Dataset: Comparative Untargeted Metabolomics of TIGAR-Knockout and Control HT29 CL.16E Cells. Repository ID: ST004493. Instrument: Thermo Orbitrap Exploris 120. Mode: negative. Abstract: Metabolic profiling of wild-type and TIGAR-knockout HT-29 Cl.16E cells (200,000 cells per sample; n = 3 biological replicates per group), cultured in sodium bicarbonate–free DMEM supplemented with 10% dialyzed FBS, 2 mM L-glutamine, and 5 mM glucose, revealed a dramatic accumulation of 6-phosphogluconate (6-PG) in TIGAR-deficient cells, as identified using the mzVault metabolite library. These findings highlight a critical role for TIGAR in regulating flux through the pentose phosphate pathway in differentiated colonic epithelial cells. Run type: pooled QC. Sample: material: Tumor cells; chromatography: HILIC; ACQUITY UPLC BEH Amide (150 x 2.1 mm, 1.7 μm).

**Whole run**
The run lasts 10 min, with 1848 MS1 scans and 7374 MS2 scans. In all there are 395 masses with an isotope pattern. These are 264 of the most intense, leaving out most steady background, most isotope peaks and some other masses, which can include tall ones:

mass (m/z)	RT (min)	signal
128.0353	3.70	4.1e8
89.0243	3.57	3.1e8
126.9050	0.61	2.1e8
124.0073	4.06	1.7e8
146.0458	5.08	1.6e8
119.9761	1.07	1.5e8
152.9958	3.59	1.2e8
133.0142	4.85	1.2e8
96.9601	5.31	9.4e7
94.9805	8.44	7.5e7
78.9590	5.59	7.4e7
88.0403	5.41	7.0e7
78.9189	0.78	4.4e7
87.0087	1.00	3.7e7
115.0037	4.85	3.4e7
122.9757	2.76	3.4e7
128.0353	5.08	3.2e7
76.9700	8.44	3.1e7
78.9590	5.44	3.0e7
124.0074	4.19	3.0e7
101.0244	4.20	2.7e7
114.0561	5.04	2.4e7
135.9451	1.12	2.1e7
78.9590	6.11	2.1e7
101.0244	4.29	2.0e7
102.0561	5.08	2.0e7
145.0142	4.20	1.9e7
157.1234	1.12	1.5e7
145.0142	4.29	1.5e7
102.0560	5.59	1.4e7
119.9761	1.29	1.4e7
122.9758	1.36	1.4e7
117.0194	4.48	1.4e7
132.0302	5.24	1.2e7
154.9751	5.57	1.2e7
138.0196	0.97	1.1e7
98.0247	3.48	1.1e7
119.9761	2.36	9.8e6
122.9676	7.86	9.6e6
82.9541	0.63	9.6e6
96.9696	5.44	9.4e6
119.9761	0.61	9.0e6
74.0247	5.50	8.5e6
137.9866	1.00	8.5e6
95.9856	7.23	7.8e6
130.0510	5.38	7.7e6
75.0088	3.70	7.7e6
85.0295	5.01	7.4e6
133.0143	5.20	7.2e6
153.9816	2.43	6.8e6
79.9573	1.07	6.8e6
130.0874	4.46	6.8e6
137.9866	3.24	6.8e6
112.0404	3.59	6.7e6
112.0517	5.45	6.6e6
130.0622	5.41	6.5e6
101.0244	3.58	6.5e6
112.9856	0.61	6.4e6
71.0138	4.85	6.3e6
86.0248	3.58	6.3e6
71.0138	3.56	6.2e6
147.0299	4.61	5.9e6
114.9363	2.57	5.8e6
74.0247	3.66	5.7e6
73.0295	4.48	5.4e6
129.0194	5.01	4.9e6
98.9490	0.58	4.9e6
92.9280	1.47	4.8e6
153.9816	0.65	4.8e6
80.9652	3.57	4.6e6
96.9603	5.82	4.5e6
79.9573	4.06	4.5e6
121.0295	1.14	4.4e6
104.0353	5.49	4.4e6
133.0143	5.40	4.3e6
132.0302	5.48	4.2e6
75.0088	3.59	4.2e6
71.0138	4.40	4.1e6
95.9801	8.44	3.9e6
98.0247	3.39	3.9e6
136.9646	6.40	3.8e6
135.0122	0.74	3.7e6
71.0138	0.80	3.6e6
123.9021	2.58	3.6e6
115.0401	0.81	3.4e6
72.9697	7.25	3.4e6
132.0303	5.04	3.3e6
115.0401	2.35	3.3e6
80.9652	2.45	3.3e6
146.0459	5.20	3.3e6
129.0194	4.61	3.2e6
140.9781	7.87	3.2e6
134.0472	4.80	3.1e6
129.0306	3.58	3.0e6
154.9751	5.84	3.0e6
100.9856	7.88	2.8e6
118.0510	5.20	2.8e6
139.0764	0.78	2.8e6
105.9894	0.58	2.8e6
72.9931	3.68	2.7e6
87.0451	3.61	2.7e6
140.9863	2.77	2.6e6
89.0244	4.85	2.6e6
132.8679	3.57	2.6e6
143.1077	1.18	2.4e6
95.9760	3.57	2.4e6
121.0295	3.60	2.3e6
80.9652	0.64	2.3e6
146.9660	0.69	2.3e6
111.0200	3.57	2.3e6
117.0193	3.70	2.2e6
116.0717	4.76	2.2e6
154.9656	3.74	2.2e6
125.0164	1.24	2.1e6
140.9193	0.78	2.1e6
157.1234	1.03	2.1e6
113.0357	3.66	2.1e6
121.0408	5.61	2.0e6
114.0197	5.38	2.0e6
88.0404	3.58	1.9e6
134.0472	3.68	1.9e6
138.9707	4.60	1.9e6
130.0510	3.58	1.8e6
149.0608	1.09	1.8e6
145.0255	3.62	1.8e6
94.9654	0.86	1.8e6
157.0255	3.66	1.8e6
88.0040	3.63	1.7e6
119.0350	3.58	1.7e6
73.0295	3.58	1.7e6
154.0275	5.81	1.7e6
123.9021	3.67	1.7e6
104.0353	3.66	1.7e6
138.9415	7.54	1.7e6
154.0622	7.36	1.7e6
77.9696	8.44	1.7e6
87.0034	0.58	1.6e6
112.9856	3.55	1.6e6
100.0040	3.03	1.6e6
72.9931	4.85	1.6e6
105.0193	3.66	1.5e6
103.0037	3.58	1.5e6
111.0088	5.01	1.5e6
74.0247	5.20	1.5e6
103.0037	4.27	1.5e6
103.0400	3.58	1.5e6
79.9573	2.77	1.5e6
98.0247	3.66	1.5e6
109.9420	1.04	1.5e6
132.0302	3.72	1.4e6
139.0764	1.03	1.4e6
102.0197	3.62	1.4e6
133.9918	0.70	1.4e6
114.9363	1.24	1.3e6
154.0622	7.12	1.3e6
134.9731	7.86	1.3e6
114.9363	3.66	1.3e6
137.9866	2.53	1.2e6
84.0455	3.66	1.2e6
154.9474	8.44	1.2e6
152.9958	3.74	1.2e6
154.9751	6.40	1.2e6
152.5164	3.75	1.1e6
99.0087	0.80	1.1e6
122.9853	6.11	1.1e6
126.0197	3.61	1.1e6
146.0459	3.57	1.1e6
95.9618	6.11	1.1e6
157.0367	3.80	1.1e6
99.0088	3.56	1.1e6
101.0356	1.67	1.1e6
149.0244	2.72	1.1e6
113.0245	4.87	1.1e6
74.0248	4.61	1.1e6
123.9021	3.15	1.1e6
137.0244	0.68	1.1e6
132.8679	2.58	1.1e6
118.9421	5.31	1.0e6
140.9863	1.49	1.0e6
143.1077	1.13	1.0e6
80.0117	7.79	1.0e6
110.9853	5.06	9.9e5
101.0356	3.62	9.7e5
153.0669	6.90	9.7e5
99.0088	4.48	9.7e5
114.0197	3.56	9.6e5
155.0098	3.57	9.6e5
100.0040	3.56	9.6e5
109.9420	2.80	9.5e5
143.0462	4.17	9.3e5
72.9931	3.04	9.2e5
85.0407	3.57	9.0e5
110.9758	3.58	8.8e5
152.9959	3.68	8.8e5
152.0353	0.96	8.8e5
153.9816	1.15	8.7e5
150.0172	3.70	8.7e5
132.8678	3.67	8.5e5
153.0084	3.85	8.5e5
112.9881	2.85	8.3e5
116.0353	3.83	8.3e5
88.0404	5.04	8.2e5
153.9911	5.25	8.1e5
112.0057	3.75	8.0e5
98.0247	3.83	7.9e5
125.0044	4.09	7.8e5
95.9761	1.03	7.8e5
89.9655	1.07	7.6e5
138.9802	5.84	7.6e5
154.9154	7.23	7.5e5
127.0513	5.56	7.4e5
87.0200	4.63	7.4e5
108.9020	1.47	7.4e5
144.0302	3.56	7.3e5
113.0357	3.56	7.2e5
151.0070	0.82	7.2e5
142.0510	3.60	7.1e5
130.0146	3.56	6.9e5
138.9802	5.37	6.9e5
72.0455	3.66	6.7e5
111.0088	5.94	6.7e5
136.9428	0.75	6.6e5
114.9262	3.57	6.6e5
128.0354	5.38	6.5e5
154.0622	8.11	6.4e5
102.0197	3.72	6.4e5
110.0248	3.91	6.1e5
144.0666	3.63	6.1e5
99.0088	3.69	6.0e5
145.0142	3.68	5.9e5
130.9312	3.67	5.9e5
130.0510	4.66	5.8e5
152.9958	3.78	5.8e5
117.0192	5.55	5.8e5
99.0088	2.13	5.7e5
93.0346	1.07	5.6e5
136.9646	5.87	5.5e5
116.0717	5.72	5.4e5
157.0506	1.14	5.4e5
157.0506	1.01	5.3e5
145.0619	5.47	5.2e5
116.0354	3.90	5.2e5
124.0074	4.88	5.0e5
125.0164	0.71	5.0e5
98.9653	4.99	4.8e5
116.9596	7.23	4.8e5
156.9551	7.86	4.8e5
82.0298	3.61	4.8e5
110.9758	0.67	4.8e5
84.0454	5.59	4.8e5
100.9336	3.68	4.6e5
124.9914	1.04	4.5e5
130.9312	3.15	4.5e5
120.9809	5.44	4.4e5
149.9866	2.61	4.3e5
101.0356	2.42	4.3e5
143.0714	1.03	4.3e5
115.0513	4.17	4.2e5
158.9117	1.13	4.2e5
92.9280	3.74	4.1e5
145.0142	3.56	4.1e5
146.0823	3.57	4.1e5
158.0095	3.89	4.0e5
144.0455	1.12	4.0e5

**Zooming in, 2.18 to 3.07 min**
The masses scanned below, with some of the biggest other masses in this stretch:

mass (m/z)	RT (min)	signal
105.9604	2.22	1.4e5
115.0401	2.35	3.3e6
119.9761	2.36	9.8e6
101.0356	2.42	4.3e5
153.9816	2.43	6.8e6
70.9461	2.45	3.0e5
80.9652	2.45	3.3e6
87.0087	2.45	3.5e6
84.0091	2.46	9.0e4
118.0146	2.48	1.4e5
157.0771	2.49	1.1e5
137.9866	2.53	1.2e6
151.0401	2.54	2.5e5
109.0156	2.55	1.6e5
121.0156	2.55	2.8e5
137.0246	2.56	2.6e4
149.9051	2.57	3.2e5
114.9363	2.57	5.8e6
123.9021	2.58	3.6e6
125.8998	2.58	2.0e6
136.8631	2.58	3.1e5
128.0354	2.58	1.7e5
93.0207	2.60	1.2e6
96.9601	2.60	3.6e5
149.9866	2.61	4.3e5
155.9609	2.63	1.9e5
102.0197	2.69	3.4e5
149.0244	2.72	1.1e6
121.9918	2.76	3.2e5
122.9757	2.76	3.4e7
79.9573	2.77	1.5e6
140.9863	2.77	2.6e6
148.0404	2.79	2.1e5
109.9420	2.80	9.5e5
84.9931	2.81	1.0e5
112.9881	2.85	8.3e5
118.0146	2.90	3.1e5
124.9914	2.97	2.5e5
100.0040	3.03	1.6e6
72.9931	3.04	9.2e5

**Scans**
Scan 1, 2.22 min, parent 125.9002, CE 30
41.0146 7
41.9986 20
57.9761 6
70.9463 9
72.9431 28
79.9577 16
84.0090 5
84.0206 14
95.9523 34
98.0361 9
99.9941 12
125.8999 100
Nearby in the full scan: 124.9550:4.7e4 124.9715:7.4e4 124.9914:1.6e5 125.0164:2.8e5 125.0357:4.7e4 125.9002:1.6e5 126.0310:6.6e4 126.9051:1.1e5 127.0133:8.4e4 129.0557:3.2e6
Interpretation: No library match. No confident formula. The spectrum may be mixed.

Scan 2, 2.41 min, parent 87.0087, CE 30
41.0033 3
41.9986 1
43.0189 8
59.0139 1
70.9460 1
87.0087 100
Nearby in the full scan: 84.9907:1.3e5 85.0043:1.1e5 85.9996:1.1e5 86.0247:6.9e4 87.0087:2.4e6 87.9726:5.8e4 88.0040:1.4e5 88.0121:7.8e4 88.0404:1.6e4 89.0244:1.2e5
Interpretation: Ion formula C3H3O3-; adduct and structure open.
Peak formulas, by exact mass: 87.0087 = C3H3O3- (precursor); 59.0139 = C2H3O2- (CO lost); 43.0189 = C2H3O- (CO2 lost); 41.0033 = C2HO- (CH2O2 lost)

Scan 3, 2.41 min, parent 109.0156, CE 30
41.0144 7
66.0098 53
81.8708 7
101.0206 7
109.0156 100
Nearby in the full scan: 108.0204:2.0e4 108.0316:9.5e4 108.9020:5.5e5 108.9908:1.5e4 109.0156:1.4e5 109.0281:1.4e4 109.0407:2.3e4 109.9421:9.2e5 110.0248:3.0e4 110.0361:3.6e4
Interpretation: Likely formula C3H2N4O ([M-H]-, ion C3HN4O-).

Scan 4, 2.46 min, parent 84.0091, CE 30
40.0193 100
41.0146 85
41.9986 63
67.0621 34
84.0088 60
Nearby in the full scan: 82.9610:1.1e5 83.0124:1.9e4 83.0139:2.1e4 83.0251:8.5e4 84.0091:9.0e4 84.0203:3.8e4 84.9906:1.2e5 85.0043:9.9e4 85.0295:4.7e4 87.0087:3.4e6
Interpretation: Likely formula C3H3NO2 ([M-H]-, ion C3H2NO2-).
Peak formulas, by exact mass: 84.0088 = C3H2NO2- (precursor); 41.9986 = CNO- (C2H2O lost); 40.0193 = C2H2N- (CO2 lost)
Possible structures for C3H3NO2 [M-H]- (probability): 49% Cyanoacetic acid, N#CCC(=O)O; 17% 1H-azirine-2-carboxylic acid, O=C(O)C1=CN1; 34% none of these

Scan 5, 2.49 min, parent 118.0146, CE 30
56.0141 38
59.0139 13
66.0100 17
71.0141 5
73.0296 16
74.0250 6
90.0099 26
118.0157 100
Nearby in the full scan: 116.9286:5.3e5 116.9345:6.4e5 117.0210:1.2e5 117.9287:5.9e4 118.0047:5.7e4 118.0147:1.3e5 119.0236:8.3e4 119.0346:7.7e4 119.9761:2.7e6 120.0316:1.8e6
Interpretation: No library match. No confident formula. Small ions: 74.0250 C2H4NO2-, 71.0141 C3H3O2-, 59.0139 C2H3O2-, 56.0141 C2H2NO-. Possible markers: 74.0250 (glycinate). The spectrum may be mixed.

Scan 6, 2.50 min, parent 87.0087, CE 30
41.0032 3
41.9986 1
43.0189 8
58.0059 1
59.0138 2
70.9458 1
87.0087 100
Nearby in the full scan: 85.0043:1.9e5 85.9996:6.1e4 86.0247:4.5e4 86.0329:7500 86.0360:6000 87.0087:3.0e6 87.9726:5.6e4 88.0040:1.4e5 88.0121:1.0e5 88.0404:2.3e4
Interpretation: Ion formula C3H3O3-; adduct and structure open.
Peak formulas, by exact mass: 87.0087 = C3H3O3- (precursor); 59.0138 = C2H3O2- (CO lost); 43.0189 = C2H3O- (CO2 lost); 41.0032 = C2HO- (CH2O2 lost)

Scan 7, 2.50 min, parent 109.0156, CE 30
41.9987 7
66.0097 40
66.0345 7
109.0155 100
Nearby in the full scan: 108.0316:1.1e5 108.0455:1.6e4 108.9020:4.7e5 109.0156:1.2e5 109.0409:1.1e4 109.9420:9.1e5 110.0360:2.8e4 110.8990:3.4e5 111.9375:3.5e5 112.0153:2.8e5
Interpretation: Likely formula C3H2N4O ([M-H]-, ion C3HN4O-).
Peak formulas, by exact mass: 109.0155 = C3HN4O- (precursor); 41.9987 = CNO- (C2HN3 lost)
Possible structures for C3H2N4O [M-H]- (probability): 7% N#Cc1n[nH]c(=O)[nH]1 (in silico); 5% 1,3-dicyanourea, N#CNC(=O)NC#N; 88% none of these

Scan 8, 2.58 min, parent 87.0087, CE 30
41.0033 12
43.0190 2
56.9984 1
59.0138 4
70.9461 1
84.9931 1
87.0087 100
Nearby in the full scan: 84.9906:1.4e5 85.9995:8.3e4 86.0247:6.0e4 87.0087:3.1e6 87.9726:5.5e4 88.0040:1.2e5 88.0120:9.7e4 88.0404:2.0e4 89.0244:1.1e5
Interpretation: Ion formula C3H3O3-; adduct and structure open.
Peak formulas, by exact mass: 87.0087 = C3H3O3- (precursor); 59.0138 = C2H3O2- (CO lost); 56.9984 = C2HO2- (CH2O lost); 43.0190 = C2H3O- (CO2 lost); 41.0033 = C2HO- (CH2O2 lost)

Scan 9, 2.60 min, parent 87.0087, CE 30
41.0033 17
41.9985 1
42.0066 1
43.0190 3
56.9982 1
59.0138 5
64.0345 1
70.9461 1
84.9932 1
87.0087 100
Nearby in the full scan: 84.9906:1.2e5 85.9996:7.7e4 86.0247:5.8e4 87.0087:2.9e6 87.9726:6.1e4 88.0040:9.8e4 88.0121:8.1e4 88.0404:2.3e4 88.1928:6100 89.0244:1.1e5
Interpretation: Ion formula C3H3O3-; adduct and structure open.
Peak formulas, by exact mass: 87.0087 = C3H3O3- (precursor); 59.0138 = C2H3O2- (CO lost); 56.9982 = C2HO2- (CH2O lost); 43.0190 = C2H3O- (CO2 lost); 41.0033 = C2HO- (CH2O2 lost)

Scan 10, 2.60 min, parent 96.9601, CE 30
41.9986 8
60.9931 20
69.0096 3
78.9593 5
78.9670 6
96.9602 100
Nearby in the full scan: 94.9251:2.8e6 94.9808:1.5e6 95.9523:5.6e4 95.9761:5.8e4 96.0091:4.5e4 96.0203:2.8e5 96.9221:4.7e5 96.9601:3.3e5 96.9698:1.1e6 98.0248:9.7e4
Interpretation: Tentative composition HO4S-. May be an in-source fragment. The spectrum may be mixed.

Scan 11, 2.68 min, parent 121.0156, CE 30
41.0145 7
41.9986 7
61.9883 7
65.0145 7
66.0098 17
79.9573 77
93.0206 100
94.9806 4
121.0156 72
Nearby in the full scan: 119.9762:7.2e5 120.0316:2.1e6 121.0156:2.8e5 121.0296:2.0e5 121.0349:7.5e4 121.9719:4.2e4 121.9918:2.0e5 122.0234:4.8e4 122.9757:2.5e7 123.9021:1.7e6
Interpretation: Tentative composition C4HN4O-. The spectrum may be mixed.
Peak formulas, by exact mass: 121.0156 = C4HN4O- (precursor); 65.0145 = C3HN2- (CN2O lost)

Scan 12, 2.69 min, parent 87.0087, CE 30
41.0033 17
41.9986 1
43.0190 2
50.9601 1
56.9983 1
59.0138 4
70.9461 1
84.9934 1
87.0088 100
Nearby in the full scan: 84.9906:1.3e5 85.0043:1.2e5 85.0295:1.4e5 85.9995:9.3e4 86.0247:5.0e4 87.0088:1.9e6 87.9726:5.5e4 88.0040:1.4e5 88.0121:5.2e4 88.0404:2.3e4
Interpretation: Ion formula C3H3O3-; adduct and structure open.
Peak formulas, by exact mass: 87.0088 = C3H3O3- (precursor); 59.0138 = C2H3O2- (CO lost); 56.9983 = C2HO2- (CH2O lost); 43.0190 = C2H3O- (CO2 lost); 41.0033 = C2HO- (CH2O2 lost)

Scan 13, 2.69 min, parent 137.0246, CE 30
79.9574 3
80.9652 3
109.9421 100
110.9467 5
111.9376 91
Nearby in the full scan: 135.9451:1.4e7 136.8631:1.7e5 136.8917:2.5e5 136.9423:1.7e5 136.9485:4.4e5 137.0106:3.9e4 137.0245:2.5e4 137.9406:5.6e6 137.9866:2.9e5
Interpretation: Likely formula C7H6O3 ([M-H]-, ion C7H5O3-). Much of the strong signal is not assigned to this ion. The spectrum may be mixed.

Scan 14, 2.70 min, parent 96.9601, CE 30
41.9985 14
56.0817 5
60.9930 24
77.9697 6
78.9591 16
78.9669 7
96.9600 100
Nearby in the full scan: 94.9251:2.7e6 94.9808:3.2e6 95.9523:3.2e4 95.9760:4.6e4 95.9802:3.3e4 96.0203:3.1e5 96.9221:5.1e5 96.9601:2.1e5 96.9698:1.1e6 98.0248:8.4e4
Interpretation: Tentative composition HO4S-. May be an in-source fragment. The spectrum may be mixed.

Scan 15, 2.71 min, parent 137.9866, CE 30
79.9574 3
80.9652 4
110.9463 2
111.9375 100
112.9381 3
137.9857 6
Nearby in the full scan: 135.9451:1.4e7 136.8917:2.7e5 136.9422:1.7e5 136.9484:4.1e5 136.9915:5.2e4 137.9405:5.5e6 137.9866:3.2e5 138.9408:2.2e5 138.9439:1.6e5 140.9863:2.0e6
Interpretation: Reads as inorganic or metal-containing ion. The spectrum may be mixed.

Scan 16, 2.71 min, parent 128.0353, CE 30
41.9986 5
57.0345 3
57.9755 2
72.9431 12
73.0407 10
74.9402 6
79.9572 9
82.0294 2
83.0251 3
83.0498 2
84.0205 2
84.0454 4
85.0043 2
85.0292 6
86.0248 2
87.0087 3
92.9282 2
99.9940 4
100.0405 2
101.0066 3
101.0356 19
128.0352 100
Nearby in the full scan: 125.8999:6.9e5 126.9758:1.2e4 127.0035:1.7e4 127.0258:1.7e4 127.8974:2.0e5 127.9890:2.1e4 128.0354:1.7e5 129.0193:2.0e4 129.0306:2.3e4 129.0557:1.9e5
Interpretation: Ion formula C5H6NO3-; adduct and structure open. The spectrum may be mixed.

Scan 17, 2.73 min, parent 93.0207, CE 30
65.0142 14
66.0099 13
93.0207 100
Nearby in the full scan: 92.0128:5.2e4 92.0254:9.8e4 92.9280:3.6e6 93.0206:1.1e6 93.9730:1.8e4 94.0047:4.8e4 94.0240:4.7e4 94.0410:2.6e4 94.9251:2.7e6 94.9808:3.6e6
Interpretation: Likely formula C3H2N4 ([M-H]-, ion C3HN4-). The spectrum may be mixed.

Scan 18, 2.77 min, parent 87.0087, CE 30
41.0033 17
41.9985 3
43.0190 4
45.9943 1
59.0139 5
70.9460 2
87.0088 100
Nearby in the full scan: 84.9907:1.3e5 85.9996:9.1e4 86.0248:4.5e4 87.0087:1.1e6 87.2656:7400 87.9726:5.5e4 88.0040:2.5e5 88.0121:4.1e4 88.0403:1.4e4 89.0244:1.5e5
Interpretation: Ion formula C3H3O3-; adduct and structure open.
Peak formulas, by exact mass: 87.0088 = C3H3O3- (precursor); 59.0139 = C2H3O2- (CO lost); 43.0190 = C2H3O- (CO2 lost); 41.0033 = C2HO- (CH2O2 lost)

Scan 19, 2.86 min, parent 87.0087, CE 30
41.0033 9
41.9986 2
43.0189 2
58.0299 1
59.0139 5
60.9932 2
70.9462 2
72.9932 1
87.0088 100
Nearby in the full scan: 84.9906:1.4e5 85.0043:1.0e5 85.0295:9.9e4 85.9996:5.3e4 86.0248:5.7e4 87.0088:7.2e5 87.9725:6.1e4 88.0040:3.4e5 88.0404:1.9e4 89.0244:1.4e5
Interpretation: Ion formula C3H3O3-; adduct and structure open.
Peak formulas, by exact mass: 87.0088 = C3H3O3- (precursor); 72.9932 = C2HO3- (CH2 lost); 60.9932 = CHO3- (C2H2 lost); 59.0139 = C2H3O2- (CO lost); 43.0189 = C2H3O- (CO2 lost); 41.0033 = C2HO- (CH2O2 lost)

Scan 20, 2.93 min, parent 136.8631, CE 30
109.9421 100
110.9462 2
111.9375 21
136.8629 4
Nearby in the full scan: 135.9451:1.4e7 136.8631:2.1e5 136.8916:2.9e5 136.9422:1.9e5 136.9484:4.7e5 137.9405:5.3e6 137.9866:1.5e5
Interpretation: Reads as inorganic or metal-containing ion. The spectrum may be mixed.

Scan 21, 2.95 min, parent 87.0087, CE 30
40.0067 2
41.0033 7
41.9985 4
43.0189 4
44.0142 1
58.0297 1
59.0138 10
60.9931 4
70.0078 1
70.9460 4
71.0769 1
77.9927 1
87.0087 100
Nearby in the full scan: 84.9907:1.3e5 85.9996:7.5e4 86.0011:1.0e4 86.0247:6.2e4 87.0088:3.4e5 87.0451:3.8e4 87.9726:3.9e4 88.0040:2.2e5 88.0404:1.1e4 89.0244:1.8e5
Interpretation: Ion formula C3H3O3-; adduct and structure open. This scan alone may not settle the call.
Peak formulas, by exact mass: 87.0087 = C3H3O3- (precursor); 60.9931 = CHO3- (C2H2 lost); 59.0138 = C2H3O2- (CO lost); 43.0189 = C2H3O- (CO2 lost); 41.0033 = C2HO- (CH2O2 lost)

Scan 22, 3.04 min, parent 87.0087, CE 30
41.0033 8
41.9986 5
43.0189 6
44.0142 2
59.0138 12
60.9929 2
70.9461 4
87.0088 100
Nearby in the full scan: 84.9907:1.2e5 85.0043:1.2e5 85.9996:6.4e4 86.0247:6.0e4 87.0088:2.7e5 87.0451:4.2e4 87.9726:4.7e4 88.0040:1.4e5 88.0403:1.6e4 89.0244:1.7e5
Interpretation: Ion formula C3H3O3-; adduct and structure open.
Peak formulas, by exact mass: 87.0088 = C3H3O3- (precursor); 60.9929 = CHO3- (C2H2 lost); 59.0138 = C2H3O2- (CO lost); 43.0189 = C2H3O- (CO2 lost); 41.0033 = C2HO- (CH2O2 lost)

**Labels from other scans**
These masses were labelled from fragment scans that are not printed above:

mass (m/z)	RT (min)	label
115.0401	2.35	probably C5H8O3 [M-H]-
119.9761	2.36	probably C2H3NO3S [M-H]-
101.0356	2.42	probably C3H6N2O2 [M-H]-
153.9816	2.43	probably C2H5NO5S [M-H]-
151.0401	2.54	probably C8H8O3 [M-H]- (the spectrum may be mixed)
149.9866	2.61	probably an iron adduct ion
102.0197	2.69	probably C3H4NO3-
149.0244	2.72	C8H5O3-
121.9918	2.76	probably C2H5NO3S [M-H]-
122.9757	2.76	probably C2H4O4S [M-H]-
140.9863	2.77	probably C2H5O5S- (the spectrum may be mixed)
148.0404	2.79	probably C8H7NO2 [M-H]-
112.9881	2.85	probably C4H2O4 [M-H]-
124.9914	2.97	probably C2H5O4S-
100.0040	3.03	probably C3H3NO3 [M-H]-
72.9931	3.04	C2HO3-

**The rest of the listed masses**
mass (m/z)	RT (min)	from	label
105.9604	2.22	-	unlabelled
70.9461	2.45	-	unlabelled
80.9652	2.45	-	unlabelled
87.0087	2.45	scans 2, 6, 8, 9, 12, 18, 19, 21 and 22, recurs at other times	C3H3O3- (perhaps background, or a peak's tail)
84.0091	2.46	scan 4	probably C3H3NO2 [M-H]-
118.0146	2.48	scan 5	unlabelled
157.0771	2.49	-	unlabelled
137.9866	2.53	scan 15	probably an inorganic or metal-containing ion
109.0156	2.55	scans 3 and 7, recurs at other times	probably C3H2N4O [M-H]- (perhaps background, or a peak's tail)
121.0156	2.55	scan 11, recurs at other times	tentatively C4HN4O- (the spectrum may be mixed) (perhaps background, or a peak's tail)
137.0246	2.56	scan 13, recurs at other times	probably C7H6O3 [M-H]- (the spectrum may be mixed) (perhaps background, or a peak's tail)
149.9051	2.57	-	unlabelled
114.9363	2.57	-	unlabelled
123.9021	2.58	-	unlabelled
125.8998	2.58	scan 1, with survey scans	probably an isotope peak of 123.9021
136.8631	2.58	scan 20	probably an inorganic or metal-containing ion
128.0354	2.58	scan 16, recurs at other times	probably C5H6NO3- (the spectrum may be mixed) (perhaps background, or a peak's tail)
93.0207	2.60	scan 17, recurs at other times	probably C3H2N4 [M-H]- (the spectrum may be mixed) (perhaps background, or a peak's tail)
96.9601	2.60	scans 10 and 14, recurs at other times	tentatively HO4S- (the spectrum may be mixed) (perhaps background, or a peak's tail)
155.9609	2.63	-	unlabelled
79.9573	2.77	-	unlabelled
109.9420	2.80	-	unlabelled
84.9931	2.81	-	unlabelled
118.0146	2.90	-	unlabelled